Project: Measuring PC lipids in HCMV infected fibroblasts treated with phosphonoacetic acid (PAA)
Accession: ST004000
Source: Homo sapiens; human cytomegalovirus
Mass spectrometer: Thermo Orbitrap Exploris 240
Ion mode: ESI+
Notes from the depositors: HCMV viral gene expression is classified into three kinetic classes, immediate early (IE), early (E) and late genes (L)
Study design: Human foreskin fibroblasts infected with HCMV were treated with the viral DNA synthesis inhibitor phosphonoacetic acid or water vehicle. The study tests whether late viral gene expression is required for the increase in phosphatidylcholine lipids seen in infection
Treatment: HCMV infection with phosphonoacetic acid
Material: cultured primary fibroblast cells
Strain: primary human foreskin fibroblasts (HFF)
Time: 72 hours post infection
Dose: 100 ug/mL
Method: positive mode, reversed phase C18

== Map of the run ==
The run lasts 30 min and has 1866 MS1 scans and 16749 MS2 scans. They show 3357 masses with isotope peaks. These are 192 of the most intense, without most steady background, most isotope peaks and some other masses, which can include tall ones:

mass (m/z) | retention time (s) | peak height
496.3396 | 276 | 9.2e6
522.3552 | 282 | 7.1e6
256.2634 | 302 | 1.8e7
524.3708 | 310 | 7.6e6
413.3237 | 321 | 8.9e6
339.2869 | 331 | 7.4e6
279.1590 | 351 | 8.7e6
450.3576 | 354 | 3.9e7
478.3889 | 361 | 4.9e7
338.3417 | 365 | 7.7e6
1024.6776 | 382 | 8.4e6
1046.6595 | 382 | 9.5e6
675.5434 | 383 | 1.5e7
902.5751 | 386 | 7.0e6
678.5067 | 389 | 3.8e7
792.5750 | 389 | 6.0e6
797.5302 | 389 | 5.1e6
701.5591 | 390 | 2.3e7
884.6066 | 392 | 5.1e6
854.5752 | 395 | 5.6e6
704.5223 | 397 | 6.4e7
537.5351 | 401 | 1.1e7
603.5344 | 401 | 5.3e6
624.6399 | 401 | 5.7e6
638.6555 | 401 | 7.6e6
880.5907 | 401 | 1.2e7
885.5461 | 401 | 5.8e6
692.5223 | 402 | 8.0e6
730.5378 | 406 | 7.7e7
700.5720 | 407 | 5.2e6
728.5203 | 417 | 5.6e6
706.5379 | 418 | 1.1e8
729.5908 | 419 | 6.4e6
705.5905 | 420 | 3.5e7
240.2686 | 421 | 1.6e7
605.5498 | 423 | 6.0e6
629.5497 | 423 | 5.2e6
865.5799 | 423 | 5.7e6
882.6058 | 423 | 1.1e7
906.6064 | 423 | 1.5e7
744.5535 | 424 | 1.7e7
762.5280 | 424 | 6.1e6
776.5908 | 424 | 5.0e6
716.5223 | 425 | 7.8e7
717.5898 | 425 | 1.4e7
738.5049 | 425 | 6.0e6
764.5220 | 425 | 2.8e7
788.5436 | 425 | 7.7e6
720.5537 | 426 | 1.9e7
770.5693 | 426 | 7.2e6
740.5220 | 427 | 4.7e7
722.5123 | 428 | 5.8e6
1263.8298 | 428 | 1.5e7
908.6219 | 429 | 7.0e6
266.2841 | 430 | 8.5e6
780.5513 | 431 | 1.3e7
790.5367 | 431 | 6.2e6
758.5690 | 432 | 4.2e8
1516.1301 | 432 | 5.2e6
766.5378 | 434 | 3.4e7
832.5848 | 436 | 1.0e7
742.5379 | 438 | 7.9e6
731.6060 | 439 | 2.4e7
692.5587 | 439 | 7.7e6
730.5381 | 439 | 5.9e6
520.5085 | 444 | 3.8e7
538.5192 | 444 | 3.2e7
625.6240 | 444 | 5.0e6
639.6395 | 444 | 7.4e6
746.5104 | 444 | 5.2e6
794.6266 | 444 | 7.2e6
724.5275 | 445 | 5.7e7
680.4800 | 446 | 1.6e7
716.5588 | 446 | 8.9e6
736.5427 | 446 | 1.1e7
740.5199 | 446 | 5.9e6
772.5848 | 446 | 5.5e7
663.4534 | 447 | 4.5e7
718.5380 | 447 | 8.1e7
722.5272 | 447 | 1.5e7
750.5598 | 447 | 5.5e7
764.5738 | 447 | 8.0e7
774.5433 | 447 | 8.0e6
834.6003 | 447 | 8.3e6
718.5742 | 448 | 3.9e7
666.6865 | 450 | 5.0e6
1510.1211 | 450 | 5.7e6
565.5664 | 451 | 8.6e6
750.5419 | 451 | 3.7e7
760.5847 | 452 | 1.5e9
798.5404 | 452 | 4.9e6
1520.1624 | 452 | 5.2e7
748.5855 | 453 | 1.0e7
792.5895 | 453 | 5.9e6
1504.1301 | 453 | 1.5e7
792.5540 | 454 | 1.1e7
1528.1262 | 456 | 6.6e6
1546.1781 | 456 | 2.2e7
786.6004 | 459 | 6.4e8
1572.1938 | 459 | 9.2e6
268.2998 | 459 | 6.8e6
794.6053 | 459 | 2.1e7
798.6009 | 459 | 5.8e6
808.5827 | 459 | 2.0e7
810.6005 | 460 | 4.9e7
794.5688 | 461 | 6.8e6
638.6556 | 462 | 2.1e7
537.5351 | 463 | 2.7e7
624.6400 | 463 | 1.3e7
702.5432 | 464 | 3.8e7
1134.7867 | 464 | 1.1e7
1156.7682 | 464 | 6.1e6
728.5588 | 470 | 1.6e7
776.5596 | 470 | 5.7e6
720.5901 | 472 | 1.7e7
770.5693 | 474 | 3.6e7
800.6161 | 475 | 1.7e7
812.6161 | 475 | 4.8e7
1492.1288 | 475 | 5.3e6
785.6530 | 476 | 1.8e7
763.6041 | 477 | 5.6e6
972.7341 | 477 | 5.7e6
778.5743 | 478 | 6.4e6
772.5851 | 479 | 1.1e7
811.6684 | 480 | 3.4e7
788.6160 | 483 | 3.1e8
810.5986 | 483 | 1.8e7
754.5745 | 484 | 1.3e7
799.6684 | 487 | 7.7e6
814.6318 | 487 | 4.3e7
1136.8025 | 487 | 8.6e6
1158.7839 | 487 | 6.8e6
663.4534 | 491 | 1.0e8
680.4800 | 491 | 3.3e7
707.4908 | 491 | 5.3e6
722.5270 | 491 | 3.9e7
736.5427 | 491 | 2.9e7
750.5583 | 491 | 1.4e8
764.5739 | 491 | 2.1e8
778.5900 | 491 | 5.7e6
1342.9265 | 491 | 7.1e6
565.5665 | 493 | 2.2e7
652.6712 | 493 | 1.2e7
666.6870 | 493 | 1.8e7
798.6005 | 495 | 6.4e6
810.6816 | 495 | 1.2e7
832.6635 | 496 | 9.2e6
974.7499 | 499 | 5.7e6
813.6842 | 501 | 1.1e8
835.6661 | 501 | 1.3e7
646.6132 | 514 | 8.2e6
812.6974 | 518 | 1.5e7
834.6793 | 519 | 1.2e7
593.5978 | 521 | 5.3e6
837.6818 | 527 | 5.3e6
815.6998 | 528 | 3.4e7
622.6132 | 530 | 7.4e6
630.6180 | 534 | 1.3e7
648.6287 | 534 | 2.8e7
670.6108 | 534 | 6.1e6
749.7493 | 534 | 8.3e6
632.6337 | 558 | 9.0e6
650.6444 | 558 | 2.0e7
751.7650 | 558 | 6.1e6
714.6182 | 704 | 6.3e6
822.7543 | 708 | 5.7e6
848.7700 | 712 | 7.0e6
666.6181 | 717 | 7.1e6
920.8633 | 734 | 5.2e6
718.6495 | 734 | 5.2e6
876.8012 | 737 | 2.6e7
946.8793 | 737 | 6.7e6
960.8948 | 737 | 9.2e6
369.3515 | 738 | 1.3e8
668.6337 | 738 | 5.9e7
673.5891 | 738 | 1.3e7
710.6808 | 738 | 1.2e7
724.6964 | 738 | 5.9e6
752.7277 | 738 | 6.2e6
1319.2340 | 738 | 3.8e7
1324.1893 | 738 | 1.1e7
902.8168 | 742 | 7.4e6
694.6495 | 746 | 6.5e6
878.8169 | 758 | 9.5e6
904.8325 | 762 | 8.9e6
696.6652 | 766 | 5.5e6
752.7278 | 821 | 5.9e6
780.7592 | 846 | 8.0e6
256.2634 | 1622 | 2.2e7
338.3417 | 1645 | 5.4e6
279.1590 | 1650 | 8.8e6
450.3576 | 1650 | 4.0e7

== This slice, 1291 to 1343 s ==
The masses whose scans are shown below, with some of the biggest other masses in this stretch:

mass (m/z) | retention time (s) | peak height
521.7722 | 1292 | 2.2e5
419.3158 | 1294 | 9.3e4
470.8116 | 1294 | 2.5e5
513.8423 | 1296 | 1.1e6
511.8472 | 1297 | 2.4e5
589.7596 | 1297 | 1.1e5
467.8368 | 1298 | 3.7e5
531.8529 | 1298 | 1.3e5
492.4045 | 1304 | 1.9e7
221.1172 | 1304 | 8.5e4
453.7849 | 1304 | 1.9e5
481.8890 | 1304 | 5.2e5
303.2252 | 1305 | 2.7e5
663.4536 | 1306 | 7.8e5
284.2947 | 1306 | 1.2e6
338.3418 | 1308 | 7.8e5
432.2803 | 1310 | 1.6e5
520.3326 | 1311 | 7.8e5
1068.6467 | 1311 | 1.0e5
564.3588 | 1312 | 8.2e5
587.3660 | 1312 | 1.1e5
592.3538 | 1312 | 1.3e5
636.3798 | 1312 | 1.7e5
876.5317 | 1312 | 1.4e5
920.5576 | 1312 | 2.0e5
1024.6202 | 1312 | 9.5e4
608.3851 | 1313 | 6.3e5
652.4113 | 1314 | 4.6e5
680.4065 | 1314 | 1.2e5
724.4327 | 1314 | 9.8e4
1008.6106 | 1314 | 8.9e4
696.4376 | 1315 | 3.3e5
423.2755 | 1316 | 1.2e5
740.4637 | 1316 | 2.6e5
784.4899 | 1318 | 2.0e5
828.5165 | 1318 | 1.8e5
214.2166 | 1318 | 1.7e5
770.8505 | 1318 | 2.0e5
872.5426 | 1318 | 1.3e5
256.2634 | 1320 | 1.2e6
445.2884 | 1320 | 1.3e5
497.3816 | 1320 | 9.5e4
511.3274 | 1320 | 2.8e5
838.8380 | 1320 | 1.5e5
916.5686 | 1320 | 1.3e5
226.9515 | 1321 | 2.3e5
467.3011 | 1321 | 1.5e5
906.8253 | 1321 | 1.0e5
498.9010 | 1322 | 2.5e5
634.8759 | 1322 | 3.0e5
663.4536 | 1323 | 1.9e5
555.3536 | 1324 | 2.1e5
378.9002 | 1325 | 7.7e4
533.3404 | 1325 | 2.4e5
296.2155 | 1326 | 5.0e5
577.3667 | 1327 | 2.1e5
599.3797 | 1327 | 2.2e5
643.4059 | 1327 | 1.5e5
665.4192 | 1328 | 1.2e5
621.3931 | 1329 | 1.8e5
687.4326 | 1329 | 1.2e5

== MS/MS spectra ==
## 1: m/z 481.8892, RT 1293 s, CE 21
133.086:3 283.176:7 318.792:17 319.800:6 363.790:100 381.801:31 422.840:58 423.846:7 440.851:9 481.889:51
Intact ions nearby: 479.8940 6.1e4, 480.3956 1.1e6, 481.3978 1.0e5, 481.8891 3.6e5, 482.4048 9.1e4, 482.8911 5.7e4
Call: Likely inorganic or metal-containing ion. (p = 0.80)

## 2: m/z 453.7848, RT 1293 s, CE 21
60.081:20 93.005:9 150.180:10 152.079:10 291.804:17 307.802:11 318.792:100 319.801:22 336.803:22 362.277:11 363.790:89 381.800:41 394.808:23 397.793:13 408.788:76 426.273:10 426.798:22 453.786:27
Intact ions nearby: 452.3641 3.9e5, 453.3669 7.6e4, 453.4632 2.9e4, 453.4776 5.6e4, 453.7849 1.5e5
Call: Likely inorganic or metal-containing ion. (p = 0.80) The spectrum may be mixed.

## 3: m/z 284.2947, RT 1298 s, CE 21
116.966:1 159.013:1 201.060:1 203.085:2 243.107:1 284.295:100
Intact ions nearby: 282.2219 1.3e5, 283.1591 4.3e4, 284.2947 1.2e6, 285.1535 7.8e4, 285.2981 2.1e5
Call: Ion formula probably C18H38NO+. A better scan would help confirm this.

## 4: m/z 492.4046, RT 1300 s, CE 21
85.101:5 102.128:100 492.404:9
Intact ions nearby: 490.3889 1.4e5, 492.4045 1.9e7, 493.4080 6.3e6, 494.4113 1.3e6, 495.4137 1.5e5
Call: Tentatively CCCCCCNC(=O)CCC(C)C1CCC2C3C(O)CC4CC(O)CCC4(C)C3CC(O)C12C (C30H53NO4, [M+H]+). (p = 0.51).
Peak formulas, by exact mass: 85.101 C6H13+; 102.128 C6H16N+; 492.404 C30H54NO4+ precursor
Structure candidates for C30H53NO4 [M+H]+, most likely first: CCCCCCNC(=O)CCC(C)C1CCC2C3C(O)CC4CC(O)CCC4(C)C3CC(O)C12C: 51%; CCCCCCNC(=O)CCC(C)C1CCC2C3C(O)C(O)C4CC(O)CCC4(C)C3CCC12C (in silico): 4%; not listed: 45%

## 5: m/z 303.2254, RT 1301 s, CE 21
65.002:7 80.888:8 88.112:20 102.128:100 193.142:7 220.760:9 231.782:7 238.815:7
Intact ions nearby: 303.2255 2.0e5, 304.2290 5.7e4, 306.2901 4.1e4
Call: No formula scored well. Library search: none.

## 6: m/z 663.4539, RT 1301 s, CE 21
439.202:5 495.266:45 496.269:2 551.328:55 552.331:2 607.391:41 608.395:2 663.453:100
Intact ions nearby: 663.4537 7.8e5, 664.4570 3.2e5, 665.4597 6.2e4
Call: [M+H]+ of C42H63O4P, probably Tris(2,4-di-tert-butylphenyl)phosphate, CC(C)(C)c1ccc(OP(=O)(Oc2ccc(C(C)(C)C)cc2C(C)(C)C)Oc2ccc(C(C)(C)C)cc2C(C)(C)C)c(C(C)(C)C)c1. (p = 0.81).
Peak formulas, by exact mass: 439.202 C26H32O4P+; 495.266 C30H40O4P+; 551.328 C34H48O4P+; 607.391 C38H56O4P+ (C4H8 lost); 663.453 C42H64O4P+ precursor
Structure candidates for C42H63O4P [M+H]+, most likely first: Tris(2,4-di-tert-butylphenyl)phosphate, CC(C)(C)c1ccc(OP(=O)(Oc2ccc(C(C)(C)C)cc2C(C)(C)C)Oc2ccc(C(C)(C)C)cc2C(C)(C)C)c(C(C)(C)C)c1: 81%; not listed: 19%

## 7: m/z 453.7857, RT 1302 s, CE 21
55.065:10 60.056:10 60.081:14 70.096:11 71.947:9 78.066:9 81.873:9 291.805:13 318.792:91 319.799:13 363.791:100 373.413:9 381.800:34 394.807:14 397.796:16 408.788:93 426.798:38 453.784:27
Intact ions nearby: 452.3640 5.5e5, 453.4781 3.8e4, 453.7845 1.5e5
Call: Likely inorganic or metal-containing ion. (p = 0.80)

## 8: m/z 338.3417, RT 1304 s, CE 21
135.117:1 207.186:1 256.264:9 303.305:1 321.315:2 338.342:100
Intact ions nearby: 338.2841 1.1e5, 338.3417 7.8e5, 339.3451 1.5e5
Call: Likely formula C22H43NO ([M+H]+, ion C22H44NO+). (p = 0.86).
Peak formulas, by exact mass: 135.117 C10H15+; 256.264 C16H34NO+ (C6H10 lost); 303.305 C22H39+ (H2O + NH3 lost); 321.315 C22H41O+ (NH3 lost); 338.342 C22H44NO+ precursor

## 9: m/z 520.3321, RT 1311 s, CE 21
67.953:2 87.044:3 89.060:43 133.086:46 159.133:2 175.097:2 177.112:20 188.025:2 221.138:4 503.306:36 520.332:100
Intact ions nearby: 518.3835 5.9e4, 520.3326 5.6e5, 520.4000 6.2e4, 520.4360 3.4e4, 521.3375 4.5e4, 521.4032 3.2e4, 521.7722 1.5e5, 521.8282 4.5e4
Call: Tentative: undecaethylene glycol (C22H46O12, [M+NH4]+), OCCOCCOCCOCCOCCOCCOCCOCCOCCOCCOCCO, or a close isomer. Belongs to Organooxygen compounds.
Peak formulas, by exact mass: 87.044 C4H7O2+; 89.060 C4H9O2+; 133.086 C6H13O3+; 175.097 C8H15O4+; 177.112 C8H17O4+; 221.138 C10H21O5+; 503.306 C22H47O12+ (NH3 lost); 520.332 C22H50NO12+ precursor

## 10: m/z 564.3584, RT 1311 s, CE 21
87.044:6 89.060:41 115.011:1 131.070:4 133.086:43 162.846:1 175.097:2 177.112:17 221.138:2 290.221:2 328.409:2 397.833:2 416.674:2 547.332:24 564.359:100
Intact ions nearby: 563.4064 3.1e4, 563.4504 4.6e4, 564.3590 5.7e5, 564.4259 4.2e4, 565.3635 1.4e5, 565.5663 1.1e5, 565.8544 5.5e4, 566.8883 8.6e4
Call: Level 3: C24H50O13 | [M+NH4]+ | dodecaethylene glycol or isomer | OCCOCCOCCOCCOCCOCCOCCOCCOCCOCCOCCOCCO.
Peak formulas, by exact mass: 87.044 C4H7O2+; 89.060 C4H9O2+; 131.070 C6H11O3+; 133.086 C6H13O3+; 175.097 C8H15O4+; 177.112 C8H17O4+; 221.138 C10H21O5+; 547.332 C24H51O13+ (NH3 lost); 564.359 C24H54NO13+ precursor

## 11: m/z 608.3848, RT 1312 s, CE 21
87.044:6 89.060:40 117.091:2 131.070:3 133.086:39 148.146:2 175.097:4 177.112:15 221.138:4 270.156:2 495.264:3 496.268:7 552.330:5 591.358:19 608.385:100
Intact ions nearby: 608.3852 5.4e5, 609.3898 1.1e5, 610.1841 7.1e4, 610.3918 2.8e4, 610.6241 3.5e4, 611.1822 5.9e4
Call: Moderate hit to HO-PEG13-OH, OCCOCCOCCOCCOCCOCCOCCOCCOCCOCCOCCOCCOCCO; C26H54O14 as [M+NH4]+. The formula is firmer than the structure.
Peak formulas, by exact mass: 87.044 C4H7O2+; 89.060 C4H9O2+; 117.091 C6H13O2+; 133.086 C6H13O3+; 177.112 C8H17O4+; 221.138 C10H21O5+; 608.385 C26H58NO14+ precursor

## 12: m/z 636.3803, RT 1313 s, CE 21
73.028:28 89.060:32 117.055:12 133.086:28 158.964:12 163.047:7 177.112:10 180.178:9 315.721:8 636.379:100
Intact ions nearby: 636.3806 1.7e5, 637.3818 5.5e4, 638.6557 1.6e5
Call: The ion is C27H58NO15+. (p = 0.99). Likely class: Carboxylic acids and derivatives.
Peak formulas, by exact mass: 73.028 C3H5O2+; 89.060 C4H9O2+; 117.055 C5H9O3+; 133.086 C6H13O3+; 177.112 C8H17O4+; 636.379 C27H58NO15+ precursor

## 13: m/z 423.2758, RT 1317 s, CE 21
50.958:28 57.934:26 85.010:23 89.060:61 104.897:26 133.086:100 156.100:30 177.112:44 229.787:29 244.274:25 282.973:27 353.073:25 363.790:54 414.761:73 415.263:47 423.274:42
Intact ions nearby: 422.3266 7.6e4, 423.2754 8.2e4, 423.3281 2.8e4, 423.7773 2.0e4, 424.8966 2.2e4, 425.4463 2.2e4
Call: No formula scored well. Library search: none.

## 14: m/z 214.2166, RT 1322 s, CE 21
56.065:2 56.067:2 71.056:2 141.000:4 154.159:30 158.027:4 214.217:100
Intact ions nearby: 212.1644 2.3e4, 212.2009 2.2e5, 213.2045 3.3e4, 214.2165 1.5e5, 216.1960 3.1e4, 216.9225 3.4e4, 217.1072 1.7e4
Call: Likely formula C13H27NO ([M+H]+, ion C13H28NO+). (p = 0.93).
Peak formulas, by exact mass: 154.159 C10H20N+ (C3H8O lost); 214.217 C13H28NO+ precursor

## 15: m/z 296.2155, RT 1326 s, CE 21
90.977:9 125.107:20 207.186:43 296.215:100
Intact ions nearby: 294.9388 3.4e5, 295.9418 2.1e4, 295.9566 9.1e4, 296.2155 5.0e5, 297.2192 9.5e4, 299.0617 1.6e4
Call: Ranked ion formulas (unconfirmed): C16H30N3S+, score 0.82. The first would be C16H29N3S as [M+H]+. Assuming C16H30N3S+: assigned product ions: 207.186 C13H23N2+, 125.107 C7H13N2+. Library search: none.

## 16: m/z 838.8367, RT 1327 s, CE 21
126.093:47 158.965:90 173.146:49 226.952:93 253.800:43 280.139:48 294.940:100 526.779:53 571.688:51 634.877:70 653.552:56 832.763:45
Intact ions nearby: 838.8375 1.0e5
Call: Likely salt cluster ion. A better scan would help confirm this. (p = 0.75)

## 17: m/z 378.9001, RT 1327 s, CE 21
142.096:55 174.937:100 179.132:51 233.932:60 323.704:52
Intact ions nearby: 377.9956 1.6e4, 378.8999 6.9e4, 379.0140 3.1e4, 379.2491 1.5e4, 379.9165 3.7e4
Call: Likely inorganic or metal-containing ion. (p = 0.65)

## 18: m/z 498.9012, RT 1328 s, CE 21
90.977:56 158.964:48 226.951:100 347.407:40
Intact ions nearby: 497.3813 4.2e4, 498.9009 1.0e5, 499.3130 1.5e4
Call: Likely salt cluster ion. (p = 0.80)

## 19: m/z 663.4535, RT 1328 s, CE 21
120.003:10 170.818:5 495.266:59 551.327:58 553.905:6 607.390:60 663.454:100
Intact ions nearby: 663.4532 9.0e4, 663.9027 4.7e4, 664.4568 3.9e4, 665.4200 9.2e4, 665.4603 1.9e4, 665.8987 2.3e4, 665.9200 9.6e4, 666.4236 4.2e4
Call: Likely Tris(2,4-di-tert-butylphenyl)phosphate, CC(C)(C)c1ccc(OP(=O)(Oc2ccc(C(C)(C)C)cc2C(C)(C)C)Oc2ccc(C(C)(C)C)cc2C(C)(C)C)c(C(C)(C)C)c1 or a close isomer (C42H63O4P, [M+H]+). (p = 0.76).
Peak formulas, by exact mass: 495.266 C30H40O4P+; 551.327 C34H48O4P+; 607.390 C38H56O4P+ (C4H8 lost); 663.454 C42H64O4P+ precursor
Structure candidates for C42H63O4P [M+H]+, most likely first: Tris(2,4-di-tert-butylphenyl)phosphate, CC(C)(C)c1ccc(OP(=O)(Oc2ccc(C(C)(C)C)cc2C(C)(C)C)Oc2ccc(C(C)(C)C)cc2C(C)(C)C)c(C(C)(C)C)c1: 42%; not listed: 58%

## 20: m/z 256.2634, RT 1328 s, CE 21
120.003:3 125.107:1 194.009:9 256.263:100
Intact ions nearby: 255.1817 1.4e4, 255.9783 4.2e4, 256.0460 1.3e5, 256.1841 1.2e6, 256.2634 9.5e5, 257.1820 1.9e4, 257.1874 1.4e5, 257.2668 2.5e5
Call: Ion formula probably C16H34NO+. May be an in-source fragment. The spectrum may be mixed.

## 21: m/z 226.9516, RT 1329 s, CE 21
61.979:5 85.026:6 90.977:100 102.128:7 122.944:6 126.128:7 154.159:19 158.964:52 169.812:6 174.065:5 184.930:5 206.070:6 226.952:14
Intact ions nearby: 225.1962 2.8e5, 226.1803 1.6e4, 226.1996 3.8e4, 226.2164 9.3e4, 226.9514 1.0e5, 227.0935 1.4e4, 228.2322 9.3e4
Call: Likely salt cluster ion. (p = 0.80)

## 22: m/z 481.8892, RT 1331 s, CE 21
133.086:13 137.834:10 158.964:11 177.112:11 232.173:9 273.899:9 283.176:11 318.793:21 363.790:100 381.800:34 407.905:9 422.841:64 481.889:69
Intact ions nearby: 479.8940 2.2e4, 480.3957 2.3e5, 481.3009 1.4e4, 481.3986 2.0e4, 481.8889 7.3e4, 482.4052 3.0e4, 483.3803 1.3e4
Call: Likely inorganic or metal-containing ion. (p = 0.80)

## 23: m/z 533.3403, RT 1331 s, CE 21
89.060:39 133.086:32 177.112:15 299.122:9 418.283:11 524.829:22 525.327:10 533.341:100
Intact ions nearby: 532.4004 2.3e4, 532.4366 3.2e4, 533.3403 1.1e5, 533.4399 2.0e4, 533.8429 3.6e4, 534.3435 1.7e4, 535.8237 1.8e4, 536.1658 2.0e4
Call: No formula scored well. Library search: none.

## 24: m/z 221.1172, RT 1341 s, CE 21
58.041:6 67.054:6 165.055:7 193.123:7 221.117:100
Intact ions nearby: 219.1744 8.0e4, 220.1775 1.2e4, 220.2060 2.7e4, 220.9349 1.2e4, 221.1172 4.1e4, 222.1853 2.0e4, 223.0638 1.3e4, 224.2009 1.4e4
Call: The ion is C13H17O3+. (p = 0.99).
Peak formulas, by exact mass: 67.054 C5H7+; 165.055 C9H9O3+ (C4H8 lost); 193.123 C12H17O2+ (CO lost); 221.117 C13H17O3+ precursor
Structure candidates for C13H16O3 [M+H]+, most likely first: CC1(C)CC2(C)C=CC1C1C(=O)OC(=O)C12: 6%; 7-methoxy-2,2-dimethyl-3,4-dihydrochromene-6-carbaldehyde, COc1cc2c(cc1C=O)CCC(C)(C)O2: 4%; COC1=CC2(C)C(=O)C(C1=O)C1CCCC12: 3%; not listed: 87%

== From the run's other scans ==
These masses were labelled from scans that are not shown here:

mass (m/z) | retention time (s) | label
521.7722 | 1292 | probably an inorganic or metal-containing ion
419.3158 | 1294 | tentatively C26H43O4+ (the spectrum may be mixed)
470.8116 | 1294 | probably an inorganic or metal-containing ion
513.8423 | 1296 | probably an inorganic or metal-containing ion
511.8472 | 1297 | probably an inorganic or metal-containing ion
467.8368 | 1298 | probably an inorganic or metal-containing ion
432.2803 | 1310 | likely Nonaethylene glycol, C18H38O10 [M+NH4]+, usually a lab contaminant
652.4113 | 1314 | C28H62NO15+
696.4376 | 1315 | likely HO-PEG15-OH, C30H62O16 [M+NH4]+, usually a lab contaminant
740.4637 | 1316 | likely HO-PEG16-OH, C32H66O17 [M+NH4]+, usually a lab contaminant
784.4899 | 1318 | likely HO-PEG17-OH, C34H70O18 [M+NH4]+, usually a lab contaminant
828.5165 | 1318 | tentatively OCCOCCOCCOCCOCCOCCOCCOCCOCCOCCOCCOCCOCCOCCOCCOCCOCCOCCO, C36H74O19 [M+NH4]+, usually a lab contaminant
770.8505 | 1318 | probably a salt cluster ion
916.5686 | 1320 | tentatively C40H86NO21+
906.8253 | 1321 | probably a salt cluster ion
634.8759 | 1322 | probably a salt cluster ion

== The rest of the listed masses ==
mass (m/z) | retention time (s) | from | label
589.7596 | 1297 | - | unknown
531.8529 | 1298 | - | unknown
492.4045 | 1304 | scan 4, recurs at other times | tentatively CCCCCCNC(=O)CCC(C)C1CCC2C3C(O)CC4CC(O)CCC4(C)C3CC(O)C12C, C30H53NO4 [M+H]+ (perhaps background, or a peak's tail)
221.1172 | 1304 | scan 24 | C13H17O3+
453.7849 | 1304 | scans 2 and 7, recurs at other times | probably an inorganic or metal-containing ion (perhaps background, or a peak's tail)
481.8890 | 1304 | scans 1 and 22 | probably an inorganic or metal-containing ion
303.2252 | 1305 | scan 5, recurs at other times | unknown (perhaps background, or a peak's tail)
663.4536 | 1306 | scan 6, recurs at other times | likely Tris(2,4-di-tert-butylphenyl)phosphate, C42H63O4P [M+H]+, usually a lab contaminant (perhaps background, or a peak's tail)
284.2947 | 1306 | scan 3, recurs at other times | tentatively C18H38NO+ (perhaps background, or a peak's tail)
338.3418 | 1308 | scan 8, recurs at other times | probably C22H43NO [M+H]+ (perhaps background, or a peak's tail)
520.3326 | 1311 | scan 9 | tentatively undecaethylene glycol or an isomer, C22H46O12 [M+NH4]+, usually a lab contaminant
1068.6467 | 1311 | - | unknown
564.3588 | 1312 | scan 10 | tentatively dodecaethylene glycol or an isomer, C24H50O13 [M+NH4]+, usually a lab contaminant
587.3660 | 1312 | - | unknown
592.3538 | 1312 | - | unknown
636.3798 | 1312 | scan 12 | C27H58NO15+
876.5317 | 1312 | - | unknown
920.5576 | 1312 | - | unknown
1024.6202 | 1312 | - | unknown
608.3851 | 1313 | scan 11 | tentatively HO-PEG13-OH or an isomer, C26H54O14 [M+NH4]+, usually a lab contaminant
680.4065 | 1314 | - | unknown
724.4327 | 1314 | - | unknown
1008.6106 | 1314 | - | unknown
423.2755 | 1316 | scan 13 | unknown
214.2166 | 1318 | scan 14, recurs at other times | probably C13H27NO [M+H]+ (perhaps background, or a peak's tail)
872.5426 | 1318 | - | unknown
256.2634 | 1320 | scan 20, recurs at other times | tentatively C16H34NO+ (the spectrum may be mixed) (perhaps background, or a peak's tail)
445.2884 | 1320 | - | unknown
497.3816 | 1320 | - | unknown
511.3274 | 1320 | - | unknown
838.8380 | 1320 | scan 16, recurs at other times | probably a salt cluster ion (perhaps background, or a peak's tail)
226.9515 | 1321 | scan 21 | probably a salt cluster ion
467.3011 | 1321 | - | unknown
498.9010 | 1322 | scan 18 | probably a salt cluster ion
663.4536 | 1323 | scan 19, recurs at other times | likely Tris(2,4-di-tert-butylphenyl)phosphate or an isomer, C42H63O4P [M+H]+, usually a lab contaminant (perhaps background, or a peak's tail)
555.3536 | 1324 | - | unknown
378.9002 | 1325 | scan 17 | probably an inorganic or metal-containing ion
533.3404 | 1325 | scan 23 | unknown
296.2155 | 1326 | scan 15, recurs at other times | unknown (perhaps background, or a peak's tail)
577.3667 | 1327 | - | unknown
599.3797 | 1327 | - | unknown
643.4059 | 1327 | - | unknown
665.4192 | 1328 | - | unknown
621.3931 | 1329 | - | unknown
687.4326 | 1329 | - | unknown